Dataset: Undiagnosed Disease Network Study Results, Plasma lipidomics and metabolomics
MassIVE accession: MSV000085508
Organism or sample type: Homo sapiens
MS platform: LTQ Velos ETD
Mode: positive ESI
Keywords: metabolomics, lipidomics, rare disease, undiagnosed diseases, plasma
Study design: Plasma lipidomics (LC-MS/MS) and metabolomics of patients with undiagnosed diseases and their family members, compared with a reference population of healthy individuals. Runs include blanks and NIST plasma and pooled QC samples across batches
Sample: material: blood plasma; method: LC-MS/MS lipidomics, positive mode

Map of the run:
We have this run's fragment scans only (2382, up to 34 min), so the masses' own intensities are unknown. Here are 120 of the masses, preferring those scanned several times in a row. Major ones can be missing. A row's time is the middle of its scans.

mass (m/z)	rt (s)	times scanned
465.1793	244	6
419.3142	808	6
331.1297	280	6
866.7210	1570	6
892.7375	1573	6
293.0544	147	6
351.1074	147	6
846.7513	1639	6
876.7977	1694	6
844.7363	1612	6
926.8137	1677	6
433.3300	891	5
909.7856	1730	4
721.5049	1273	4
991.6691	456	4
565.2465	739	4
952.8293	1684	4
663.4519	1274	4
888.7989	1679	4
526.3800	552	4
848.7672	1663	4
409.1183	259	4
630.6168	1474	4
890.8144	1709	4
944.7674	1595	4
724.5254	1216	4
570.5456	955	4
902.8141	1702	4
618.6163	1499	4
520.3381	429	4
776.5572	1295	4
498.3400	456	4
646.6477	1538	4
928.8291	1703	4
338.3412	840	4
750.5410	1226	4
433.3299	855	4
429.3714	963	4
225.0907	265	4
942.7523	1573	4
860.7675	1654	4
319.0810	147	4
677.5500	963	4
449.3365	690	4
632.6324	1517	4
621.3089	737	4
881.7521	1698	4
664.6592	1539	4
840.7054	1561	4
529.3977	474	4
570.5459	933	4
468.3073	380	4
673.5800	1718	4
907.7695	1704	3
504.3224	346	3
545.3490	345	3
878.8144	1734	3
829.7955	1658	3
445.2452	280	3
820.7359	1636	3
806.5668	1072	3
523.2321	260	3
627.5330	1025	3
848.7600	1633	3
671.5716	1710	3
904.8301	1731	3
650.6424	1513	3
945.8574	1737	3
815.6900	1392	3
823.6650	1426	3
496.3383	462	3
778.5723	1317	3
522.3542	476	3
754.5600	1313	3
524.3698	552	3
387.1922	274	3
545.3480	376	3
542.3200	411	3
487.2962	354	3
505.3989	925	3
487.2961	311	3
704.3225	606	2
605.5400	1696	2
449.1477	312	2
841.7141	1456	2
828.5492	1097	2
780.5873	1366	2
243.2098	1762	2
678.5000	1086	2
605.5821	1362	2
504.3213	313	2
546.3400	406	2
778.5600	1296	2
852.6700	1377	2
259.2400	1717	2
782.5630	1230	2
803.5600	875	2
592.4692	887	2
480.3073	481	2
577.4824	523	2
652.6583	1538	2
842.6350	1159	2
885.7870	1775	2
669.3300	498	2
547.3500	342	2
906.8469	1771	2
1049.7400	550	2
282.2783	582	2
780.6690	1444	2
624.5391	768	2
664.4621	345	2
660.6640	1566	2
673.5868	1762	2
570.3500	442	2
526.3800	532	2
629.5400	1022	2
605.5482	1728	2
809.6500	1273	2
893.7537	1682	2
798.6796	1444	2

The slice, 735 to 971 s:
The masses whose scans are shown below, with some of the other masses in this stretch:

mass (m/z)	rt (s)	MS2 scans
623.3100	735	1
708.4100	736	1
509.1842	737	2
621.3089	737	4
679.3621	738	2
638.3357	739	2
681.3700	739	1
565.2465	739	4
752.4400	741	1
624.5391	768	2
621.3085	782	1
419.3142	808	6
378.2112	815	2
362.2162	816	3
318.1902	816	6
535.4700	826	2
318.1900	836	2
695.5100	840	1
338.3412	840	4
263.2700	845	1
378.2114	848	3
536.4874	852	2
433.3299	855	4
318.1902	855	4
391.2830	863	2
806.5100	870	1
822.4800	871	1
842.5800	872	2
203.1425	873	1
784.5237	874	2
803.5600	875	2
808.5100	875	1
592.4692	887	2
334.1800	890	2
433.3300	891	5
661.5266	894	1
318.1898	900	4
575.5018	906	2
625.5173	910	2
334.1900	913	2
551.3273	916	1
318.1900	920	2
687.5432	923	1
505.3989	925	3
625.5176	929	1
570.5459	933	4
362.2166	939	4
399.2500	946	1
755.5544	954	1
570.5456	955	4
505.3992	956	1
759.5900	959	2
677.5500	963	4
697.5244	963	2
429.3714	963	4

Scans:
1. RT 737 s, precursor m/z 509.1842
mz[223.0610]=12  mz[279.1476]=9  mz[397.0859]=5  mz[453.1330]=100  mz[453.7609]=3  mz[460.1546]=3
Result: The ion is best explained as C24H23F2N8O3+.
Annotated peaks: 453.1330 = C21H17F2N7O3+• | 397.0859 = C18H11F2N6O3+ (loss of C6H12N2) | 223.0610 = C12H7N4O+

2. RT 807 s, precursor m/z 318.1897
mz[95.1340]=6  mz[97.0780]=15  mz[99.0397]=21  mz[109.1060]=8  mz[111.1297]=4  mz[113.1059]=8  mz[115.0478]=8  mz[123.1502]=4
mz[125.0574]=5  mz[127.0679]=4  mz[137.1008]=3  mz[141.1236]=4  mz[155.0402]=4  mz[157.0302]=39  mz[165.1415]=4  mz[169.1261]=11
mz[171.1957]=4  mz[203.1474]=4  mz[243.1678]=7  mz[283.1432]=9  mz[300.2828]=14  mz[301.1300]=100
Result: Ion formula C15H28NO6+; adduct and structure open. This scan alone may not settle the call. Some main peaks are unassigned, so the spectrum may be mixed.

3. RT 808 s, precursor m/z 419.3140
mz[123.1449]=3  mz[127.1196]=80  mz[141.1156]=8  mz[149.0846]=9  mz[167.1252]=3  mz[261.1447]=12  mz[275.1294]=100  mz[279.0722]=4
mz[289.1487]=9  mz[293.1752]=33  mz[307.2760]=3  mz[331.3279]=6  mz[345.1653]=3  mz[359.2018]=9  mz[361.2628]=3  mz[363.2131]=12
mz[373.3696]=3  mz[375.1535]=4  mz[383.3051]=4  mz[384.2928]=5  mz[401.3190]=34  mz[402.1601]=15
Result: Ion formula C26H43O4+; adduct and structure open. This scan alone may not settle the call. Some main peaks are unassigned, so the spectrum may be mixed.

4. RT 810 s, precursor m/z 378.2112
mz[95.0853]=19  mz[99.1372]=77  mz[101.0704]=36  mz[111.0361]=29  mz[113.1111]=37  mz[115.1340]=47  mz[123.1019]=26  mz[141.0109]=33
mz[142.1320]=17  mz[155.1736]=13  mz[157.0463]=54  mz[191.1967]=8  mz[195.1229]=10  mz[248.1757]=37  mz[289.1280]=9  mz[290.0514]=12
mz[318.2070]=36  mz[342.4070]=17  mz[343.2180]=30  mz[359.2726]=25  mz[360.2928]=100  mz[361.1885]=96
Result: Tentative composition C17H32NO8+. This scan alone may not settle the call.

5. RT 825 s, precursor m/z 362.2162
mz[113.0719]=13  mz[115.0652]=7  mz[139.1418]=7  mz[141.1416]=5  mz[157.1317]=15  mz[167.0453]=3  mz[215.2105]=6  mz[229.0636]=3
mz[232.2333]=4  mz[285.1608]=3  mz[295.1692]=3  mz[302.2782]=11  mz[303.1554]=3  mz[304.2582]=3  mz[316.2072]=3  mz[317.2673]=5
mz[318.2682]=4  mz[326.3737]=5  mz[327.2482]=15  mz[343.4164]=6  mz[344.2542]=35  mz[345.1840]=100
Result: Ion formula C17H32NO7+; adduct and structure open. This scan alone may not settle the call.

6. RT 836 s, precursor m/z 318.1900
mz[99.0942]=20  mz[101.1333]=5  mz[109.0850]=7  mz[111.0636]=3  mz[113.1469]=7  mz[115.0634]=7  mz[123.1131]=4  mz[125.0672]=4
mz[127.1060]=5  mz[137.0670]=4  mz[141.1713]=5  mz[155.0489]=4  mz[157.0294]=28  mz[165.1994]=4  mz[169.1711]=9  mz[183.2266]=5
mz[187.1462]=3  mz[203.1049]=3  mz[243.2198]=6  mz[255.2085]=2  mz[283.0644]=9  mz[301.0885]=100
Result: Ion formula C15H28NO6+; adduct and structure open. This scan alone may not settle the call. Some main peaks are unassigned, so the spectrum may be mixed.

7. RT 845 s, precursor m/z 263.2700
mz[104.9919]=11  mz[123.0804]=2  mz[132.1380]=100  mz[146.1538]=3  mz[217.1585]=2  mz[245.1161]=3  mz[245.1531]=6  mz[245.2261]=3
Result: Tentative composition C14H35N2O2+. Confidence 0.74.
Annotated peaks: 132.1380 = C7H18NO+ (loss of C7H17NO)

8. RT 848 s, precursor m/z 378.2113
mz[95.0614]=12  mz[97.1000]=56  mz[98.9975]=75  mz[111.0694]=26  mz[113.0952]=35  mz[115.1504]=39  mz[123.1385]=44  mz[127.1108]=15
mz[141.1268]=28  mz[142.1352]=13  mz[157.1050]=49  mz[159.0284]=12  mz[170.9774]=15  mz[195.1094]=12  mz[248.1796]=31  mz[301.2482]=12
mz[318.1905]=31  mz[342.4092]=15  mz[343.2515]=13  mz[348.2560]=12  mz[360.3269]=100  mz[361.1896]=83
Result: Mass differences fit C2H4O2 to 318.1905. Small ions: 141.1268 C9H17O+. No confident formula. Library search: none.

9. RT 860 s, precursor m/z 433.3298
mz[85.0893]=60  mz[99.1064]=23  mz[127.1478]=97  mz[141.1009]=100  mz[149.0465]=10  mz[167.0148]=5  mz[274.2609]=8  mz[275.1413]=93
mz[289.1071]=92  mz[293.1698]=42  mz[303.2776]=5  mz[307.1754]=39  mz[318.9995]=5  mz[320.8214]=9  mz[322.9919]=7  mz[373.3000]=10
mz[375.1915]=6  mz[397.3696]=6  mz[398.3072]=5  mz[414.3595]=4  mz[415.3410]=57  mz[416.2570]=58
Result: Tentative composition C27H45O4+. Some main peaks are unassigned, so the spectrum may be mixed.

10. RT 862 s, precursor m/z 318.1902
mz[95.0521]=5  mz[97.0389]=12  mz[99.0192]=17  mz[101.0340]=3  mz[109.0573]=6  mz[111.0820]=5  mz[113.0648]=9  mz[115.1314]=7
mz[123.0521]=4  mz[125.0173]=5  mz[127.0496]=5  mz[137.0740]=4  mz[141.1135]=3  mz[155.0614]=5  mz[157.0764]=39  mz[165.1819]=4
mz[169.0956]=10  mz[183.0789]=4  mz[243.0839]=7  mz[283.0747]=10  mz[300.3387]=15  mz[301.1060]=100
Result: Ion formula C15H28NO6+; adduct and structure open. This scan alone may not settle the call. Some main peaks are unassigned, so the spectrum may be mixed.

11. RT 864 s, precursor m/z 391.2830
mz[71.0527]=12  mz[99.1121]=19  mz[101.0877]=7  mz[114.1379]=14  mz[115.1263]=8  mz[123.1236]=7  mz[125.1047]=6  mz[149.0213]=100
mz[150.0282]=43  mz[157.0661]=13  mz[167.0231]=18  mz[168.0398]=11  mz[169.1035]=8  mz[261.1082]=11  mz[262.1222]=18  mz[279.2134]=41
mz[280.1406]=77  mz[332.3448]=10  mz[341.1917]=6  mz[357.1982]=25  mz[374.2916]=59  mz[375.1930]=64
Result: Tentative composition C24H39O4+. Some main peaks are unassigned, so the spectrum may be mixed.

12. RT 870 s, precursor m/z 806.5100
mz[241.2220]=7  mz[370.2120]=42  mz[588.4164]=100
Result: Tentative composition C46H74NNaO7P+. This ion alone may not settle the call. Confidence 0.63.
Annotated peaks: 370.2120 = C17H34NNaO4P+

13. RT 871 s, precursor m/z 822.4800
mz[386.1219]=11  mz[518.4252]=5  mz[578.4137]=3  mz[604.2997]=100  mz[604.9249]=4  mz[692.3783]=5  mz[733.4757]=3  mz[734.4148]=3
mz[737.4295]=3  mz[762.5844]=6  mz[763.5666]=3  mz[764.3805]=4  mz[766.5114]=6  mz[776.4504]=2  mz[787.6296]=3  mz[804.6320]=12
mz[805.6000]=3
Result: Tentative composition C48H69KN3O6+. This ion alone may not settle the call.

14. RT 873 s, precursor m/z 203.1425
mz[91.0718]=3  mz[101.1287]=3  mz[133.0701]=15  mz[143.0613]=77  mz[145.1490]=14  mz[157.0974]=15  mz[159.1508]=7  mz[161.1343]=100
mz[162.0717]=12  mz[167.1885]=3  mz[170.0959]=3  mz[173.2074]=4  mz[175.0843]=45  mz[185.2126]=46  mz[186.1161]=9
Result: Tentative composition C14H19O+. Possibly formed in the source.

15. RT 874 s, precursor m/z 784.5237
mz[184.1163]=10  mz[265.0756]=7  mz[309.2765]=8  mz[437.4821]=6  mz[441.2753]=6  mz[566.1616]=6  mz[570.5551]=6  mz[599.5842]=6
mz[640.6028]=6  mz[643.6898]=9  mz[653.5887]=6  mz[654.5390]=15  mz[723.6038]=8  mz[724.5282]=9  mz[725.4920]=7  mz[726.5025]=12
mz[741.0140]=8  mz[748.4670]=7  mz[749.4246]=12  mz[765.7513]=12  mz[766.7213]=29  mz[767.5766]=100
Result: Tentative composition C46H75NO7P+. This scan alone may not settle the call. Some main peaks are unassigned, so the spectrum may be mixed.

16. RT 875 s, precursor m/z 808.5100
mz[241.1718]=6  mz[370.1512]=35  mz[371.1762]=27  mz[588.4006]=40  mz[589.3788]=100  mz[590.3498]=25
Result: Tentative composition C48H69N3NaO6+. What was isolated is the M+2 isotope of that ion. Confidence 0.58.

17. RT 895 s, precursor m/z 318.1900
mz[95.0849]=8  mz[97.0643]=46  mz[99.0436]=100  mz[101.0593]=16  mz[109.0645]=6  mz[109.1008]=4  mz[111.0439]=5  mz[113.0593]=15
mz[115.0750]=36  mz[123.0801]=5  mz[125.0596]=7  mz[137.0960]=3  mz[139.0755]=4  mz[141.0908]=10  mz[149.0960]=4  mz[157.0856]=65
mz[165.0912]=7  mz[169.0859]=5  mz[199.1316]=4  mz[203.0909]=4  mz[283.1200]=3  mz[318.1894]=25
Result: Ion formula C15H28NO6+; adduct and structure open. Confidence 0.99.
Annotated peaks: 318.1894 = C15H28NO6+ precursor | 199.1316 = C11H19O3+ (loss of C4H9NO3) | 169.0859 = C9H13O3+ (loss of C6H15NO3) | 165.0912 = C10H13O2+ | 157.0856 = C8H13O3+ (loss of C7H15NO3) | 141.0908 = C8H13O2+ (loss of C7H15NO4) | 125.0596 = C7H9O2+ (loss of C8H19NO4) | 123.0801 = C8H11O+ (loss of C7H17NO5) | 115.0750 = C6H11O2+ | 113.0593 = C6H9O2+ | 111.0439 = C6H7O2+ | 109.0645 = C7H9O+ | 101.0593 = C5H9O2+ | 99.0436 = C5H7O2+ | 97.0643 = C6H9O+ | 95.0849 = C7H11+

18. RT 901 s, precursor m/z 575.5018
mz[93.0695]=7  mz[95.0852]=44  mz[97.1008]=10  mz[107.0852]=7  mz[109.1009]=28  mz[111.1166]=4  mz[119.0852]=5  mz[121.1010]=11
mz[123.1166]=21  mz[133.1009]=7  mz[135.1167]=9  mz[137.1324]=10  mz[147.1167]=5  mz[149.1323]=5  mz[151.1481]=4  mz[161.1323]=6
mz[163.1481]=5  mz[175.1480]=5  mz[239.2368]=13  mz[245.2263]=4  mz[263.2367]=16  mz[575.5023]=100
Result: Ion formula C37H67O4+; adduct and structure open. Confidence 0.99. Class: Glycerolipids.
Annotated peaks: 575.5023 = C37H67O4+ precursor | 263.2367 = C18H31O+ | 245.2263 = C18H29+ | 239.2368 = C16H31O+ | 175.1480 = C13H19+ | 163.1481 = C12H19+ | 161.1323 = C12H17+ | 151.1481 = C11H19+ | 149.1323 = C11H17+ | 147.1167 = C11H15+ | 137.1324 = C10H17+ | 135.1167 = C10H15+ | 133.1009 = C10H13+ | 123.1166 = C9H15+ | 121.1010 = C9H13+ | 119.0852 = C9H11+ | 111.1166 = C8H15+ | 109.1009 = C8H13+ | 107.0852 = C8H11+ | 97.1008 = C7H13+ | 95.0852 = C7H11+ | 93.0695 = C7H9+

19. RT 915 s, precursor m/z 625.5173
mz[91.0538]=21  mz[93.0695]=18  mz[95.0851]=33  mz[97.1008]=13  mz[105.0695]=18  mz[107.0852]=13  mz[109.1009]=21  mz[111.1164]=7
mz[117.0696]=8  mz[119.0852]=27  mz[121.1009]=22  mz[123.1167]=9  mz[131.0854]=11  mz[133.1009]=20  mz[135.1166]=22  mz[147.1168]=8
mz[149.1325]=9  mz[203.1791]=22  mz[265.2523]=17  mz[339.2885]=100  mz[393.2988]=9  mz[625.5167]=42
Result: Likely formula C41H70O5 ([M+H-H2O]+, ion C41H69O4+). Confidence 0.98.
Annotated peaks: 625.5167 = C41H69O4+ precursor | 393.2988 = C24H41O4+ | 339.2885 = C21H39O3+ | 265.2523 = C18H33O+ | 203.1791 = C15H23+ | 149.1325 = C11H17+ | 147.1168 = C11H15+ | 135.1166 = C10H15+ | 133.1009 = C10H13+ | 131.0854 = C10H11+ | 123.1167 = C9H15+ | 121.1009 = C9H13+ | 119.0852 = C9H11+ | 117.0696 = C9H9+ | 111.1164 = C8H15+ | 109.1009 = C8H13+ | 107.0852 = C8H11+ | 105.0695 = C8H9+ | 97.1008 = C7H13+ | 95.0851 = C7H11+ | 93.0695 = C7H9+ | 91.0538 = C7H7+

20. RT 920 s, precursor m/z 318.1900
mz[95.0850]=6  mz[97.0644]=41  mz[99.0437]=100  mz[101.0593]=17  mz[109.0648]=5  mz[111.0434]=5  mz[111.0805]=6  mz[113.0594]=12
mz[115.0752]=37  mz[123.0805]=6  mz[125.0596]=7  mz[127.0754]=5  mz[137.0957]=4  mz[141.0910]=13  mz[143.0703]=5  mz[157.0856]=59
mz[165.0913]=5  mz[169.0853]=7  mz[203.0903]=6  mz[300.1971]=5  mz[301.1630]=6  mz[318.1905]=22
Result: Ion formula C15H28NO6+; adduct and structure open. Confidence 0.99.
Annotated peaks: 318.1905 = C15H28NO6+ precursor | 301.1630 = C15H25O6+ (loss of NH3) | 203.0903 = C9H15O5+ (loss of C6H13NO) | 169.0853 = C9H13O3+ (loss of C6H15NO3) | 165.0913 = C10H13O2+ | 157.0856 = C8H13O3+ (loss of C7H15NO3) | 143.0703 = C7H11O3+ (loss of C8H17NO3) | 141.0910 = C8H13O2+ (loss of C7H15NO4) | 137.0957 = C9H13O+ (loss of C6H15NO5) | 127.0754 = C7H11O2+ (loss of C8H17NO4) | 125.0596 = C7H9O2+ (loss of C8H19NO4) | 123.0805 = C8H11O+ (loss of C7H17NO5) | 115.0752 = C6H11O2+ | 113.0594 = C6H9O2+ | 111.0805 = C7H11O+ | 111.0434 = C6H7O2+ | 109.0648 = C7H9O+ | 101.0593 = C5H9O2+ | 99.0437 = C5H7O2+ | 97.0644 = C6H9O+ | 95.0850 = C7H11+

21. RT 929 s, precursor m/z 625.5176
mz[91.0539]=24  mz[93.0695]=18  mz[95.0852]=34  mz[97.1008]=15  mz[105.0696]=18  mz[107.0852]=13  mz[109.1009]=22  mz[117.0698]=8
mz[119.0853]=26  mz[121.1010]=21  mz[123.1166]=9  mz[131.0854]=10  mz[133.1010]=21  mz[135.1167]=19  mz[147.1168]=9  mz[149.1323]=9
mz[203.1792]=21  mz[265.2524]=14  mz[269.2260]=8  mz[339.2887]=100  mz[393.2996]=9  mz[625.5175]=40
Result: Likely formula C41H70O5 ([M+H-H2O]+, ion C41H69O4+). Confidence 0.98. Class: Glycerolipids.
Annotated peaks: 625.5175 = C41H69O4+ precursor | 393.2996 = C24H41O4+ | 339.2887 = C21H39O3+ | 269.2260 = C20H29+ | 265.2524 = C18H33O+ | 203.1792 = C15H23+ | 149.1323 = C11H17+ | 147.1168 = C11H15+ | 135.1167 = C10H15+ | 133.1010 = C10H13+ | 131.0854 = C10H11+ | 123.1166 = C9H15+ | 121.1010 = C9H13+ | 119.0853 = C9H11+ | 117.0698 = C9H9+ | 109.1009 = C8H13+ | 107.0852 = C8H11+ | 105.0696 = C8H9+ | 97.1008 = C7H13+ | 95.0852 = C7H11+ | 93.0695 = C7H9+ | 91.0539 = C7H7+

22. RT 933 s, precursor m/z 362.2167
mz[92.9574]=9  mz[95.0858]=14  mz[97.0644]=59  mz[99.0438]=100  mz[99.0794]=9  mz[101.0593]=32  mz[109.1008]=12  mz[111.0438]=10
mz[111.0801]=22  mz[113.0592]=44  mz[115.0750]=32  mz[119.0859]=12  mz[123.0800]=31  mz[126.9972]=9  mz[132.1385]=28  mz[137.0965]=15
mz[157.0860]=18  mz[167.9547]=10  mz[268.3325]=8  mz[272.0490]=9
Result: Ion formula C17H32NO7+; adduct and structure open. Confidence 0.97.
Annotated peaks: 157.0860 = C8H13O3+ | 137.0965 = C9H13O+ | 123.0800 = C8H11O+ | 119.0859 = C9H11+ | 115.0750 = C6H11O2+ | 113.0592 = C6H9O2+ | 111.0801 = C7H11O+ | 111.0438 = C6H7O2+ | 109.1008 = C8H13+ | 101.0593 = C5H9O2+ | 99.0794 = C6H11O+ | 99.0438 = C5H7O2+ | 97.0644 = C6H9O+ | 95.0858 = C7H11+

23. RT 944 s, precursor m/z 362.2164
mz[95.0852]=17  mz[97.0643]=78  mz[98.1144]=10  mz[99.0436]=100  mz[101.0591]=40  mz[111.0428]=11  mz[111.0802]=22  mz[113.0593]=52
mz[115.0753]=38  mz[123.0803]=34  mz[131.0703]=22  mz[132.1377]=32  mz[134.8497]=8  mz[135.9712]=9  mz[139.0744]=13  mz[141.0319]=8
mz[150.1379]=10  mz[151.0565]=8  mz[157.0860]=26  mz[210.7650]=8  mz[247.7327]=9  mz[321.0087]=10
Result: Ion formula C17H32NO7+; adduct and structure open. Confidence 0.97.
Annotated peaks: 157.0860 = C8H13O3+ | 139.0744 = C8H11O2+ | 131.0703 = C6H11O3+ | 123.0803 = C8H11O+ | 115.0753 = C6H11O2+ | 113.0593 = C6H9O2+ | 111.0802 = C7H11O+ | 101.0591 = C5H9O2+ | 99.0436 = C5H7O2+ | 97.0643 = C6H9O+ | 95.0852 = C7H11+

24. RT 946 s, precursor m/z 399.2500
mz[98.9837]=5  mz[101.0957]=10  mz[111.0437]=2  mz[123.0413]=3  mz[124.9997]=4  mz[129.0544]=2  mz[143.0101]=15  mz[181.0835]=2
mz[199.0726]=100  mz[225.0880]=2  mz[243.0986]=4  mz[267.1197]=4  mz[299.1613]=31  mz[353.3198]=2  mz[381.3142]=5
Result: [M+H]+ of C18H39O7P. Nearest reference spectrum Tri(butoxyethyl)phosphate, C(COP(=O)(OCCOCCCC)OCCOCCCC)OCCCC; the fit is partial, so an isomer is as likely.
Annotated peaks: 299.1613 = C12H28O6P+ (loss of C6H12O) | 243.0986 = C8H20O6P+ (loss of C10H20O) | 225.0880 = C8H18O5P+ (loss of C10H22O2) | 199.0726 = C6H16O5P+ | 143.0101 = C2H8O5P+ | 124.9997 = C2H6O4P+ | 101.0957 = C6H13O+ | 98.9837 = H4O4P+

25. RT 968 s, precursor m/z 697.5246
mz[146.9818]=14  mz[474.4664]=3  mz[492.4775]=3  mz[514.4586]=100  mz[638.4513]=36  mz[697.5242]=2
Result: Lipid SM 32:1;O2 (C37H75N2O6P, [M+Na]+); chains and positions are not fixed. Confidence 0.97.
Annotated peaks: 697.5242 = C37H75N2NaO6P+ precursor | 638.4513 = C34H66NNaO6P+ (loss of C3H9N) | 514.4586 = C32H61NNaO2+ (loss of C5H14NO4P) | 146.9818 = C2H5NaO4P+

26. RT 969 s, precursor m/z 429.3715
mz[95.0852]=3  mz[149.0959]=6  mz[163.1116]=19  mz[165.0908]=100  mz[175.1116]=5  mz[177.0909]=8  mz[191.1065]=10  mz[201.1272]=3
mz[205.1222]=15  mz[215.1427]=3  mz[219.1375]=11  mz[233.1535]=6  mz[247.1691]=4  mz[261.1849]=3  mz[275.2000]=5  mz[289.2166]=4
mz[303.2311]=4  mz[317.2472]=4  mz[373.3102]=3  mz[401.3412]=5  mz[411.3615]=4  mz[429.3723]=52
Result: Ion formula C29H49O2+; adduct and structure open. Confidence 0.98. Class: Prenol lipids.
Annotated peaks: 429.3723 = C29H49O2+ precursor | 411.3615 = C29H47O+ (loss of H2O) | 401.3412 = C27H45O2+ (loss of C2H4) | 303.2311 = C20H31O2+ (loss of C9H18) | 289.2166 = C19H29O2+ (loss of C10H20) | 275.2000 = C18H27O2+ (loss of C11H22) | 247.1691 = C16H23O2+ (loss of C13H26) | 233.1535 = C15H21O2+ (loss of C14H28) | 219.1375 = C14H19O2+ | 205.1222 = C13H17O2+ | 191.1065 = C12H15O2+ | 177.0909 = C11H13O2+ | 175.1116 = C12H15O+ | 165.0908 = C10H13O2+ | 163.1116 = C11H15O+ | 149.0959 = C10H13O+

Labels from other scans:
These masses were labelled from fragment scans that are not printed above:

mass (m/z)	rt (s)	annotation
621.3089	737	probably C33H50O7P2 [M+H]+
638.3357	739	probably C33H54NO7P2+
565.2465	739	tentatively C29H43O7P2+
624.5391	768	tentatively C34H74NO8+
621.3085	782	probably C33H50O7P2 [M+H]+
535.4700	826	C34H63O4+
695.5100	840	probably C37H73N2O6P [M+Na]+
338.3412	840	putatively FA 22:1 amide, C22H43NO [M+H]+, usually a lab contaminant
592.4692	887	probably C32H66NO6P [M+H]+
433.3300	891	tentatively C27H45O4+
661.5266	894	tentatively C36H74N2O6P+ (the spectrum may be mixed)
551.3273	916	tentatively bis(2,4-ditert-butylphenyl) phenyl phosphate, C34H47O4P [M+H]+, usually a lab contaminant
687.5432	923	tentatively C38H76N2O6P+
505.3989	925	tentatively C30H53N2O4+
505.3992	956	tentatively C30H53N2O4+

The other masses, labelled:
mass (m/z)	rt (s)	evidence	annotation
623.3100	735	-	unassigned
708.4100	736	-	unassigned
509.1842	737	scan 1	C24H23F2N8O3+
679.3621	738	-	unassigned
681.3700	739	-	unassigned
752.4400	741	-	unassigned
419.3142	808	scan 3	probably C26H43O4+ (the spectrum may be mixed)
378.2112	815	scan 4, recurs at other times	tentatively C17H32NO8+ (perhaps background, or a peak's tail)
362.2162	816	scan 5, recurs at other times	probably C17H32NO7+ (perhaps background, or a peak's tail)
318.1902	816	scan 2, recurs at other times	probably C15H28NO6+ (the spectrum may be mixed) (perhaps background, or a peak's tail)
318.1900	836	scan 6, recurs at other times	probably C15H28NO6+ (the spectrum may be mixed) (perhaps background, or a peak's tail)
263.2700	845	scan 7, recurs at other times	tentatively C14H35N2O2+ (perhaps background, or a peak's tail)
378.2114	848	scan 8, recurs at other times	unassigned (perhaps background, or a peak's tail)
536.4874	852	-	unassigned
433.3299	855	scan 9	tentatively C27H45O4+ (the spectrum may be mixed)
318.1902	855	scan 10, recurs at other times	probably C15H28NO6+ (the spectrum may be mixed) (perhaps background, or a peak's tail)
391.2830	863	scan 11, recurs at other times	tentatively C24H39O4+ (the spectrum may be mixed) (perhaps background, or a peak's tail)
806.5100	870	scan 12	tentatively C46H74NNaO7P+
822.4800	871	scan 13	tentatively C48H69KN3O6+
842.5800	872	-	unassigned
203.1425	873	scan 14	tentatively C14H19O+
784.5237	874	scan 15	tentatively C46H75NO7P+ (the spectrum may be mixed)
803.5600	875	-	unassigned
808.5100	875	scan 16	perhaps an isotope peak of C48H69N3NaO6+
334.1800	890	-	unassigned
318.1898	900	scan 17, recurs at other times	C15H28NO6+ (perhaps background, or a peak's tail)
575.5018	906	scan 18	C37H67O4+
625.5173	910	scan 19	probably C41H70O5 [M+H-H2O]+
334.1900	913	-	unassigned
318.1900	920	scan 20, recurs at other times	C15H28NO6+ (perhaps background, or a peak's tail)
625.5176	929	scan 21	probably C41H70O5 [M+H-H2O]+
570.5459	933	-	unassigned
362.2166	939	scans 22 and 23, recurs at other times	C17H32NO7+ (perhaps background, or a peak's tail)
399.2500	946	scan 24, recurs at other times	tentatively Tri(butoxyethyl)phosphate or an isomer, C18H39O7P [M+H]+, usually a lab contaminant (perhaps background, or a peak's tail)
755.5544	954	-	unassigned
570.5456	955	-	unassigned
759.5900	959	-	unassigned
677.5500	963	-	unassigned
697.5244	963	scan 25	SM 32:1;O2, C37H75N2O6P [M+Na]+
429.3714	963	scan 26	C29H49O2+